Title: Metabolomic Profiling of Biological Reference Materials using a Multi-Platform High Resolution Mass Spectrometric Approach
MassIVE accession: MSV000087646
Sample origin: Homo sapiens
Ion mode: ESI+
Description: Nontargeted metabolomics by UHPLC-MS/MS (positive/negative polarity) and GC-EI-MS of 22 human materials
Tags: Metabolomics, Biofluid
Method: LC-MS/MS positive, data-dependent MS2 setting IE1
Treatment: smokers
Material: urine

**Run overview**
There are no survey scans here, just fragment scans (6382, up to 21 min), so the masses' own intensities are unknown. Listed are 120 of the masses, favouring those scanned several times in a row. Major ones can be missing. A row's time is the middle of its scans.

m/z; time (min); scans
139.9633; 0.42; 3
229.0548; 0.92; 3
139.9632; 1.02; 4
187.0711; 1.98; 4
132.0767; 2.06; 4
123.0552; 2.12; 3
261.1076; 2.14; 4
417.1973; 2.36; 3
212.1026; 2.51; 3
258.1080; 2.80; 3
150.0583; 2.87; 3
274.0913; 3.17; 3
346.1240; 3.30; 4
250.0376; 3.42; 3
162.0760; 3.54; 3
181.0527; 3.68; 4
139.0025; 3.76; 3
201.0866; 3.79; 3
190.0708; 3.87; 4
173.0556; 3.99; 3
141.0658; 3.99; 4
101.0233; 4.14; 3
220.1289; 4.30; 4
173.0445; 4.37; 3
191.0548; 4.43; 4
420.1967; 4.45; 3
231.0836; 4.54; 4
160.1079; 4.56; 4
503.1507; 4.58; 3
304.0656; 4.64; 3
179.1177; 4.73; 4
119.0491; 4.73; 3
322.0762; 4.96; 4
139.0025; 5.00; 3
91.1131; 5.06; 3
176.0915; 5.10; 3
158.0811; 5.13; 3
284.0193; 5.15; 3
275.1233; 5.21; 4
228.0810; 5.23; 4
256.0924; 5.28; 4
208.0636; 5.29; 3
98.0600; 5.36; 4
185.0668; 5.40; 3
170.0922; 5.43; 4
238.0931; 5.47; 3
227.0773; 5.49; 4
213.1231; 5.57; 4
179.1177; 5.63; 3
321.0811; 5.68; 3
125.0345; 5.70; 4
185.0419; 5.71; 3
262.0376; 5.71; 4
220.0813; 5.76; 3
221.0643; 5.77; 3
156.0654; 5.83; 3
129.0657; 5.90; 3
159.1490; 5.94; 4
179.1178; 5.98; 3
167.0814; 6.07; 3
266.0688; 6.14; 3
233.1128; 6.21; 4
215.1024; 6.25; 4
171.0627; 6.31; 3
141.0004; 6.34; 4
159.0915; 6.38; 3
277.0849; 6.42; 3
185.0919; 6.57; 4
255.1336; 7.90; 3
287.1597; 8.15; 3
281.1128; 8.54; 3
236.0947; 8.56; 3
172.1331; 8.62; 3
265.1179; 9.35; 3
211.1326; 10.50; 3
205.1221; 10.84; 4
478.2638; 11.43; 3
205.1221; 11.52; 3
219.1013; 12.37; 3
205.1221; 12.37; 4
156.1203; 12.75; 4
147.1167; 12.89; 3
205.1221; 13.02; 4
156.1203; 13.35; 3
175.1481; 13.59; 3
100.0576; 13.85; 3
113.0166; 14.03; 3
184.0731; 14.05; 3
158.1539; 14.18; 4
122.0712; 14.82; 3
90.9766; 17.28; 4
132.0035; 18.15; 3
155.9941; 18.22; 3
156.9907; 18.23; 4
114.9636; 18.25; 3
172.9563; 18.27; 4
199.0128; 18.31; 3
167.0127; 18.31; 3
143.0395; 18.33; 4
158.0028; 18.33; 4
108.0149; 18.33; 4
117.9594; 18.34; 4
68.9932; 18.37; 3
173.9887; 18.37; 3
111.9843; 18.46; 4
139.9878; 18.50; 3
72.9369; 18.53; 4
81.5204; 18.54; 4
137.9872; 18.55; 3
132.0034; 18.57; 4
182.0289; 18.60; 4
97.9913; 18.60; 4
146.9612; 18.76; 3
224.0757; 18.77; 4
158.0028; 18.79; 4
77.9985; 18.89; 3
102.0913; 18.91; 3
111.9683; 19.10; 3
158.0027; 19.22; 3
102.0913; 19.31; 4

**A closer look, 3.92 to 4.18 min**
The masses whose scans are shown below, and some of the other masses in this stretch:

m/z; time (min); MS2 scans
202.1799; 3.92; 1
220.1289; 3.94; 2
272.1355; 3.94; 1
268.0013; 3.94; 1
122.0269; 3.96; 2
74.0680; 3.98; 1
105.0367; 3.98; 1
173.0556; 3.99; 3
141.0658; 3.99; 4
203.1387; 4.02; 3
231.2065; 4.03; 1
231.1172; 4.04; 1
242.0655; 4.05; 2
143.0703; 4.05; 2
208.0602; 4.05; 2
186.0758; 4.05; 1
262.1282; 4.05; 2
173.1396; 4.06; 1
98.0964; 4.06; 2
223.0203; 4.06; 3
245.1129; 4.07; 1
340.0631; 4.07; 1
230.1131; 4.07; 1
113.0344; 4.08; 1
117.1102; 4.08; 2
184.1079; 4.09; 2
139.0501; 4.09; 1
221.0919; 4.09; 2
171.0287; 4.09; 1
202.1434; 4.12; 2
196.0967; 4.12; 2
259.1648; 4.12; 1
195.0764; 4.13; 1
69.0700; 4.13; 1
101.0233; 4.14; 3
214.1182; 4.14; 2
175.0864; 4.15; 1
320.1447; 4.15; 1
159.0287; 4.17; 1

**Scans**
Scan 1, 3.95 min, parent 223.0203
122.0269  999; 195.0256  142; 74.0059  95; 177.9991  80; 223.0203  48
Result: Ion formula C6H11N2O3S2+; adduct and structure open. Confidence 0.98. Likely class: Carboxylic acids and derivatives.
Assigned peaks:
223.0203 precursor
195.0256 C5H11N2O2S2+ loss of CO
177.9991 C5H8NO2S2+ loss of CH3NO
122.0269 C3H8NO2S+ loss of C3H3NOS
74.0059 C2H4NS+ loss of C4H7NO3S

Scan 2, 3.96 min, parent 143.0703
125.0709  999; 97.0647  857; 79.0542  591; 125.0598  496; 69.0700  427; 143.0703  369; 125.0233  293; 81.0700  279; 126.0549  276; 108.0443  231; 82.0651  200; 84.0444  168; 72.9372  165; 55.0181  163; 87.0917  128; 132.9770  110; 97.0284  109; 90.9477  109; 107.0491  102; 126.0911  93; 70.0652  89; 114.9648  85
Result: C7H11O3+; most likely C7H10O3 as [M+H]+. No structure assigned. Confidence 0.77.
Assigned peaks:
143.0703 precursor
125.0598 C7H9O2+ loss of H2O
107.0491 C7H7O+ loss of 2 H2O
97.0647 C6H9O+ loss of CH2O2
97.0284 C5H5O2+ loss of C2H6O
81.0700 C6H9+ loss of CH2O3
79.0542 C6H7+ loss of CH2O2 + H2O
69.0700 C5H9+ loss of C2H2O3
55.0181 C3H3O+ loss of C4H8O2

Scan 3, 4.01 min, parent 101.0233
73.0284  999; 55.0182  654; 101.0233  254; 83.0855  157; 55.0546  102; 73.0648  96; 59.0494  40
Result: Ion formula C4H5O3+; adduct and structure open. Confidence 1.00.
Assigned peaks:
101.0233 precursor
73.0284 C3H5O2+ loss of CO
55.0182 C3H3O+ loss of CH2O2

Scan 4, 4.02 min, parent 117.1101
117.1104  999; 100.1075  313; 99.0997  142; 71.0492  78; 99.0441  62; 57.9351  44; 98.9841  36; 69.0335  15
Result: Tentative composition C6H14NO+. What was isolated is the M+1 isotope of that ion.

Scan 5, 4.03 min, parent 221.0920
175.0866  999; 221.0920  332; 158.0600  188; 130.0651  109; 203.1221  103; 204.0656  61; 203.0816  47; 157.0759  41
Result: C11H13N2O3+; most likely C11H12N2O3 as [M+H]+. No structure assigned. Confidence 0.96. Likely class: Indoles and derivatives.
Assigned peaks:
221.0920 precursor
204.0656 C11H10NO3+ loss of NH3
203.0816 C11H11N2O2+ loss of H2O
175.0866 C10H11N2O+ loss of CH2O2
158.0600 C10H8NO+ loss of CH5NO2
157.0759 C10H9N2+ loss of CH2O2 + H2O
130.0651 C9H8N+ loss of C2H5NO3
Structure candidates for C11H12N2O3 [M+H]+, most likely first:
Oxindolylalanine, NC(CC1C(=O)Nc2ccccc21)C(=O)O: 38%
O=C(O)C1CC2c3ccccc3NOC2N1: 4%
2-(3-amino-2-oxo-3,4-dihydro-1H-quinolin-4-yl)acetic acid, NC1C(=O)Nc2ccccc2C1CC(=O)O: 4%
O=C(O)C1CC2(O)c3ccccc3NC2N1: 3%
something else: 51%

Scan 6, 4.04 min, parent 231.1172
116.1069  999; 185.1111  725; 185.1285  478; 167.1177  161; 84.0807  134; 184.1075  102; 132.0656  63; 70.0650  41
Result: Tentative composition C9H16N3O4+. What was isolated is the M+1 isotope of that ion.

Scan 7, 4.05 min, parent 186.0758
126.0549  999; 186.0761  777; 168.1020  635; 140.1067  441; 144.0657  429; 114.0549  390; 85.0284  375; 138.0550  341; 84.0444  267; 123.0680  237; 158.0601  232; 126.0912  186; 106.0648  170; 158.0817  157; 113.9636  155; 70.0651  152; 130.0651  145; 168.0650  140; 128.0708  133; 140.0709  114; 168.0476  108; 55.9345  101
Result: Ion formula C8H12NO4+; adduct and structure open. Confidence 1.00.
Assigned peaks:
186.0761 precursor
168.0650 C8H10NO3+ loss of H2O
158.0817 C7H12NO3+ loss of CO
144.0657 C6H10NO3+ loss of C2H2O
140.0709 C7H10NO2+ loss of CH2O2
138.0550 C7H8NO2+ loss of CH4O2
128.0708 C6H10NO2+ loss of C2H2O2
126.0549 C6H8NO2+ loss of C2H4O2
123.0680 C7H9NO+•
114.0549 C5H8NO2+ loss of C3H4O2
106.0648 C7H8N+ loss of CH4O4
85.0284 C4H5O2+ loss of C4H7NO2
84.0444 C4H6NO+ loss of C4H6O3
70.0651 C4H8N+ loss of C4H4O4

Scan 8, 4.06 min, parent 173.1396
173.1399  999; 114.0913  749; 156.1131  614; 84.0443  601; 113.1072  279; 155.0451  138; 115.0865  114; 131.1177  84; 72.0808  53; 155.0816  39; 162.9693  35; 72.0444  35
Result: [M+H]+ of C7H16N4O; a weak lead is Acetylagmatine, CC(=O)NCCCCNC(=N)N or something close to it. Confidence 0.59.
Assigned peaks:
173.1399 precursor
156.1131 C7H14N3O+ loss of NH3
131.1177 C6H15N2O+ loss of CH2N2
115.0865 C5H11N2O+ loss of C2H6N2
114.0913 C6H12NO+ loss of CH5N3
113.1072 C6H13N2+ loss of CH4N2O
84.0443 C4H6NO+ loss of C3H11N3
72.0808 C4H10N+ loss of C3H7N3O
72.0444 C3H6NO+ loss of C4H11N3
Structure candidates for C7H16N4O [M+H]+, most likely first:
Acetylagmatine, CC(=O)NCCCCNC(=N)N: 44%
something else: 56%

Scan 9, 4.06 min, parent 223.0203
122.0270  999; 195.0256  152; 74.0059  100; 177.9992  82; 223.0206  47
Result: C6H11N2O3S2+; most likely C6H10N2O3S2 as [M+H]+. No structure assigned. Confidence 0.76. Likely class: Carboxylic acids and derivatives.
Assigned peaks:
223.0206 precursor
195.0256 C5H11N2O2S2+ loss of CO
177.9992 C5H8NO2S2+ loss of CH3NO
122.0270 C3H8NO2S+ loss of C3H3NOS
74.0059 C2H4NS+ loss of C4H7NO3S
Structure candidates, most likely first:
3,8-diamino-1,5,6-oxadithionane-2,9-dione, NC1CSSCC(N)C(=O)OC1=O as [M+H]+: 19%
7-amino-6-oxo-1,2,5-dithiazocane-4-carboxylic acid, NC1CSSCC(C(=O)O)NC1=O as [M+H]+: 18%
Cystine, NC(CSSCC(N)C(=O)O)C(=O)O as [M+H-H2O]+: 8%
something else: 55%

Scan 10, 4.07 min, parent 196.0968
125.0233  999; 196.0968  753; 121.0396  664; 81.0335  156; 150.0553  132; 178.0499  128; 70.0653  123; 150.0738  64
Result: [M+H]+ of C10H13NO3; best candidate, uncertain: 5-(pyrrolidin-1-ylmethyl)furan-2-carboxylic acid, O=C(O)c1ccc(CN2CCCC2)o1. Confidence 0.66.
Assigned peaks:
196.0968 precursor
150.0553 C8H8NO2+ loss of C2H6O
125.0233 C6H5O3+ loss of C4H9N
81.0335 C5H5O+ loss of C5H9NO2
70.0653 C4H8N+ loss of C6H6O3
Structure candidates for C10H13NO3 [M+H]+, most likely first:
5-(pyrrolidin-1-ylmethyl)furan-2-carboxylic acid, O=C(O)c1ccc(CN2CCCC2)o1: 66%
4-(pyrrolidin-1-ylmethyl)furan-2-carboxylic acid, O=C(O)c1cc(CN2CCCC2)co1: 3%
something else: 31%

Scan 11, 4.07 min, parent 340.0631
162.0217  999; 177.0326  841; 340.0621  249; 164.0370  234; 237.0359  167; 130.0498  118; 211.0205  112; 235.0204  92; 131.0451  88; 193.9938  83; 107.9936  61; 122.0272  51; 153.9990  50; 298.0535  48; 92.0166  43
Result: Ion formula C10H18N3O6S2+; adduct and structure open. Confidence 0.99.
Assigned peaks:
340.0621 precursor
237.0359 C7H13N2O3S2+ loss of C3H5NO3
235.0204 C7H11N2O3S2+ loss of C3H7NO3
211.0205 C5H11N2O3S2+ loss of C5H7NO3
193.9938 C5H8NO3S2+ loss of C5H10N2O3
177.0326 C5H9N2O3S+ loss of C5H9NO3S
164.0370 C5H10NO3S+ loss of C5H8N2O3S
162.0217 C5H8NO3S+ loss of C5H10N2O3S
153.9990 C3H8NO2S2+ loss of C7H10N2O4
131.0451 C4H7N2O3+
130.0498 C5H8NO3+
122.0272 C3H8NO2S+
92.0166 C2H6NOS+

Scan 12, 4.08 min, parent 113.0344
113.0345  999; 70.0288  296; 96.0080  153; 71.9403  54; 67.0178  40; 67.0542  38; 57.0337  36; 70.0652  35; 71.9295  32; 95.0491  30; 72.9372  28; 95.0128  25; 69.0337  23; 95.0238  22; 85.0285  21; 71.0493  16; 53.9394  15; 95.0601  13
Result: C4H5N2O2+; most likely C4H4N2O2 as [M+H]+. No structure assigned. Confidence 0.98.
Assigned peaks:
113.0345 precursor
96.0080 C4H2NO2+ loss of NH3
95.0238 C4H3N2O+ loss of H2O
70.0288 C3H4NO+ loss of HNCO
57.0337 C3H5O+ loss of CN2O
Structure candidates for C4H4N2O2 [M+H]+, most likely first:
Uracil, O=c1cc[nH]c(=O)[nH]1: 49%
something else: 51%

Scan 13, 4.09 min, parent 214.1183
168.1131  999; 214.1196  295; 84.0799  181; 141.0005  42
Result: C9H16N3O3+; most likely C9H15N3O3 as [M+H]+. No structure assigned. Confidence 0.98. Likely class: Carboxylic acids and derivatives.
Assigned peaks:
214.1196 precursor
168.1131 C8H14N3O+ loss of CH2O2
84.0799 C5H10N+ loss of C4H6N2O3

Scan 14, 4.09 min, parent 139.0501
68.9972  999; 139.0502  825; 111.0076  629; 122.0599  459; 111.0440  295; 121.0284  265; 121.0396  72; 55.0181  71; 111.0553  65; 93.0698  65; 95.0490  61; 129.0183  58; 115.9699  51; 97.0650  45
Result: C6H7N2O2+; most likely C6H6N2O2 as [M+H]+. No structure assigned.

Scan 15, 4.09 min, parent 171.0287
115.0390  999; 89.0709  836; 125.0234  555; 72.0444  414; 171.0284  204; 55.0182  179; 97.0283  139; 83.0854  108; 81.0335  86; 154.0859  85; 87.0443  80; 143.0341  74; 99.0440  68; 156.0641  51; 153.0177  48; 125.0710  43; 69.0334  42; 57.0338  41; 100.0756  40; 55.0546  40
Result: Ion formula C7H7O5+; adduct and structure open. Confidence 1.00.
Assigned peaks:
171.0284 precursor
153.0177 C7H5O4+ loss of H2O
143.0341 C6H7O4+ loss of CO
125.0234 C6H5O3+ loss of CH2O2
115.0390 C5H7O3+ loss of C2O2
99.0440 C5H7O2+ loss of C2O3
97.0283 C5H5O2+ loss of C2H2O3
87.0443 C4H7O2+ loss of C3O3
81.0335 C5H5O+ loss of C2H2O4
69.0334 C4H5O+ loss of C3H2O4
57.0338 C3H5O+ loss of C4H2O4
55.0546 C4H7+ loss of C3O5
55.0182 C3H3O+ loss of C4H4O4

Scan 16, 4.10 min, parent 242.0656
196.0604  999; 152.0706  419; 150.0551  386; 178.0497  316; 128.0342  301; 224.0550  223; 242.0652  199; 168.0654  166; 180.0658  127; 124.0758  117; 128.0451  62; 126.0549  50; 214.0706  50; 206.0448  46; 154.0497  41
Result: Ion formula C10H12NO6+; adduct and structure open. Confidence 1.00.
Assigned peaks:
242.0652 precursor
224.0550 C10H10NO5+ loss of H2O
214.0706 C9H12NO5+ loss of CO
206.0448 C10H8NO4+ loss of 2 H2O
196.0604 C9H10NO4+ loss of CH2O2
180.0658 C9H10NO3+ loss of CH2O3
178.0497 C9H8NO3+ loss of CH2O2 + H2O
168.0654 C8H10NO3+ loss of C2H2O3
154.0497 C7H8NO3+ loss of C3H4O3
152.0706 C8H10NO2+ loss of C2H2O4
150.0551 C8H8NO2+ loss of C2H4O4
128.0342 C5H6NO3+ loss of C5H6O3
126.0549 C6H8NO2+ loss of C4H4O4
124.0758 C7H10NO+ loss of C3H2O5

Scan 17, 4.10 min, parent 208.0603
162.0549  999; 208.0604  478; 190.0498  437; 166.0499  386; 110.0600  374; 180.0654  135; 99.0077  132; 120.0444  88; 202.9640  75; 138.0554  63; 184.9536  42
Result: Ion formula C10H10NO4+; adduct and structure open. Confidence 1.00.
Assigned peaks:
208.0604 precursor
190.0498 C10H8NO3+ loss of H2O
180.0654 C9H10NO3+ loss of CO
166.0499 C8H8NO3+ loss of C2H2O
162.0549 C9H8NO2+ loss of CH2O2
138.0554 C7H8NO2+ loss of C3H2O2
120.0444 C7H6NO+ loss of C3H4O3
110.0600 C6H8NO+ loss of C4H2O3
99.0077 C4H3O3+ loss of C6H7NO

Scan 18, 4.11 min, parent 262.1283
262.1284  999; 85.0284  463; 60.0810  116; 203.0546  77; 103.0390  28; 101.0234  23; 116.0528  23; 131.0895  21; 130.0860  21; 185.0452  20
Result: CAR 4:1;O2, C11H19NO6, [M+H]+; acylcarnitine by its class-specific fragments.
Assigned peaks:
262.1284 precursor
203.0546 C8H11O6+ loss of C3H9N
185.0452 C8H9O5+
130.0860 C6H12NO2+ loss of C5H8O4
103.0390 C4H7O3+ loss of C7H13NO3
101.0234 C4H5O3+ loss of C7H15NO3
85.0284 C4H5O2+ loss of C7H15NO4
60.0810 C3H10N+

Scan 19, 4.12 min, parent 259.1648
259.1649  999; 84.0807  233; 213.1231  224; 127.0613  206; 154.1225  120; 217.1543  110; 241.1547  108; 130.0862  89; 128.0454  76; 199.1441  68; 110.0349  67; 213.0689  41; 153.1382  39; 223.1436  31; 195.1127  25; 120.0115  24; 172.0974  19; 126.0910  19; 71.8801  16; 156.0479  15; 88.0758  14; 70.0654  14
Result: C12H23N2O4+; most likely C12H22N2O4 as [M+H]+. No structure assigned. Confidence 0.95.
Assigned peaks:
259.1649 precursor
241.1547 C12H21N2O3+ loss of H2O
223.1436 C12H19N2O2+ loss of 2 H2O
217.1543 C10H21N2O3+ loss of C2H2O
213.1231 C10H17N2O3+ loss of C2H6O
199.1441 C10H19N2O2+ loss of C2H4O2
195.1127 C10H15N2O2+
172.0974 C8H14NO3+ loss of C4H9NO
154.1225 C9H16NO+ loss of C3H7NO3
153.1382 C9H17N2+ loss of C3H6O4
130.0862 C6H12NO2+ loss of C6H11NO2
126.0910 C7H12NO+ loss of C5H11NO3
88.0758 C4H10NO+ loss of C8H13NO3
84.0807 C5H10N+ loss of C7H13NO4
70.0654 C4H8N+ loss of C8H15NO4
Structure candidates for C12H22N2O4 [M+H]+, most likely first:
CC(=O)NC(CCCCNC(C)C(C)=O)C(=O)O (in silico): 5%
CCCC(=O)NCCCCC(NC(C)=O)C(=O)O (in silico): 5%
something else: 90%

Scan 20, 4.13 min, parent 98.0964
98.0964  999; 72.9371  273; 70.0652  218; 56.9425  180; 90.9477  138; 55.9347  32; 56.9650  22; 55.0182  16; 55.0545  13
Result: Ion formula C6H12N+; adduct and structure open.

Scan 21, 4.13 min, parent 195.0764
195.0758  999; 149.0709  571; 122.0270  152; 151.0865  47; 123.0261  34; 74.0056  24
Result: C9H11N2O3+; most likely C9H10N2O3 as [M+H]+. No structure assigned. Confidence 0.71.
Assigned peaks:
195.0758 precursor
151.0865 C8H11N2O+ loss of CO2
149.0709 C8H9N2O+ loss of CH2O2
Structure candidates for C9H10N2O3 [M+H]+, most likely first:
2-[(2-methylpyridine-4-carbonyl)amino]acetic acid, Cc1cc(C(=O)NCC(=O)O)ccn1: 20%
2-[(6-methylpyridine-3-carbonyl)amino]acetic acid, Cc1ccc(C(=O)NCC(=O)O)cn1 (in silico): 6%
2-[(5-methylpyridine-3-carbonyl)amino]acetic acid, Cc1cncc(C(=O)NCC(=O)O)c1: 4%
something else: 70%

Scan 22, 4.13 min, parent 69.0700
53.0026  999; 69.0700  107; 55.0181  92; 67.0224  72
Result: Tentative composition C5H9+.

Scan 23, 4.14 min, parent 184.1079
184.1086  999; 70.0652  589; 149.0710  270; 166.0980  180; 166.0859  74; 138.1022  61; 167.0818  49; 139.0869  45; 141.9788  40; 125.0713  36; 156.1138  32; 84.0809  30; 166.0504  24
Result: Ion formula C8H14N3O2+; adduct and structure open. Confidence 1.00.
Assigned peaks:
184.1086 precursor
167.0818 C8H11N2O2+ loss of NH3
166.0980 C8H12N3O+ loss of H2O
156.1138 C7H14N3O+ loss of CO
149.0710 C8H9N2O+ loss of H2O + NH3
139.0869 C7H11N2O+ loss of CH3NO
138.1022 C7H12N3+ loss of CH2O2
125.0713 C6H9N2O+ loss of C2H5NO
84.0809 C5H10N+ loss of C3H4N2O2
70.0652 C4H8N+ loss of C4H6N2O2

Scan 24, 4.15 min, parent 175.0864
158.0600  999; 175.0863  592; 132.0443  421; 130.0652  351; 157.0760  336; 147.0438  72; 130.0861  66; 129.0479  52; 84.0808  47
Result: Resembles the [M+H]+ spectrum of 3-methyl-3,4-dihydro-1H-1,4-benzodiazepine-2,5-dione (CC1N=C(O)c2ccccc2N=C1O, m/z 191.0815); the precursor differs by -O. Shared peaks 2, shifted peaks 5. Ion C10H11N2O+, neutral C10H10N2O. Treat the relationship as a lead only.
Assigned peaks:
175.0863 precursor
158.0600 C10H8NO+ loss of NH3
157.0760 C10H9N2+ loss of H2O
132.0443 C8H6NO+ loss of C2H5N
130.0652 C9H8N+ loss of CH3NO

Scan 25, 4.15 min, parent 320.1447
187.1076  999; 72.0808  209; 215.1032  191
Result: C12H22N3O7+; most likely C12H21N3O7 as [M+H]+. No structure assigned. Confidence 1.00. Likely class: Polypeptides.
Assigned peaks:
215.1032 C9H15N2O4+ loss of C3H7NO3
187.1076 C8H15N2O3+ loss of C4H7NO4
72.0808 C4H10N+
Structure candidates for C12H21N3O7 [M+H]+, most likely first:
Asp-Val-Ser, CC(C)C(NC(=O)C(N)CC(=O)O)C(=O)NC(CO)C(=O)O: 48%
Val-Asp-Ser, CC(C)C(N)C(=O)NC(CC(=O)O)C(=O)NC(CO)C(=O)O: 4%
something else: 48%

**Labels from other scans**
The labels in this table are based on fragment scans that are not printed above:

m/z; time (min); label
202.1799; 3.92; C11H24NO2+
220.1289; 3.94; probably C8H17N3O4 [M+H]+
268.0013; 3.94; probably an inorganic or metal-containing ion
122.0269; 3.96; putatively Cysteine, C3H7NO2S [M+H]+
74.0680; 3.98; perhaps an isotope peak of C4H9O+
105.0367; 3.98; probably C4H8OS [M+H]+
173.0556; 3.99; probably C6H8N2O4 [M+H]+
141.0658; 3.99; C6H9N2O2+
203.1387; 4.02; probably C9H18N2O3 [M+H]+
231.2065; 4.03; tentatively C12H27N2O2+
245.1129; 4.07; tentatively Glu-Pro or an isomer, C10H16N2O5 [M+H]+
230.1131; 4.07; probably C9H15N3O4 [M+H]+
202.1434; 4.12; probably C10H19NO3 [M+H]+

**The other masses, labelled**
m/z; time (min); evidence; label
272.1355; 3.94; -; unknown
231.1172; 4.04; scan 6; perhaps an isotope peak of C9H16N3O4+
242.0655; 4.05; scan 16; C10H12NO6+
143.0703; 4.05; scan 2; probably C7H10O3 [M+H]+
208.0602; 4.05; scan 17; C10H10NO4+
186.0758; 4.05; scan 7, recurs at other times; C8H12NO4+ (perhaps background, or a peak's tail)
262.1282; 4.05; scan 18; CAR 4:1;O2, C11H19NO6 [M+H]+
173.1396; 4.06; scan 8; tentatively Acetylagmatine or an isomer, C7H16N4O [M+H]+
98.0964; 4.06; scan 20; probably C6H12N+
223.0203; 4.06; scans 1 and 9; probably C6H10N2O3S2 [M+H]+
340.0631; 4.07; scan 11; C10H18N3O6S2+
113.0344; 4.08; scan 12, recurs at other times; probably C4H4N2O2 [M+H]+ (perhaps background, or a peak's tail)
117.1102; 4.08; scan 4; perhaps an isotope peak of C6H14NO+
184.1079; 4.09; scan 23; C8H14N3O2+
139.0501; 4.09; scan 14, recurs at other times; probably C6H6N2O2 [M+H]+ (perhaps background, or a peak's tail)
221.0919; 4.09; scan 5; probably C11H12N2O3 [M+H]+
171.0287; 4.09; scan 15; C7H7O5+
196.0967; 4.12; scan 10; tentatively 5-(pyrrolidin-1-ylmethyl)furan-2-carboxylic acid, C10H13NO3 [M+H]+
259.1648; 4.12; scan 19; probably C12H22N2O4 [M+H]+
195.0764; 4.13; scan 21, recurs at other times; probably C9H10N2O3 [M+H]+ (perhaps background, or a peak's tail)
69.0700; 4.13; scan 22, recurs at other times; tentatively C5H9+ (perhaps background, or a peak's tail)
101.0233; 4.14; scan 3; C4H5O3+
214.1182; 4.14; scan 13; probably C9H15N3O3 [M+H]+
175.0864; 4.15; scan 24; probably C10H10N2O [M+H]+
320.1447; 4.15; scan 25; probably C12H21N3O7 [M+H]+
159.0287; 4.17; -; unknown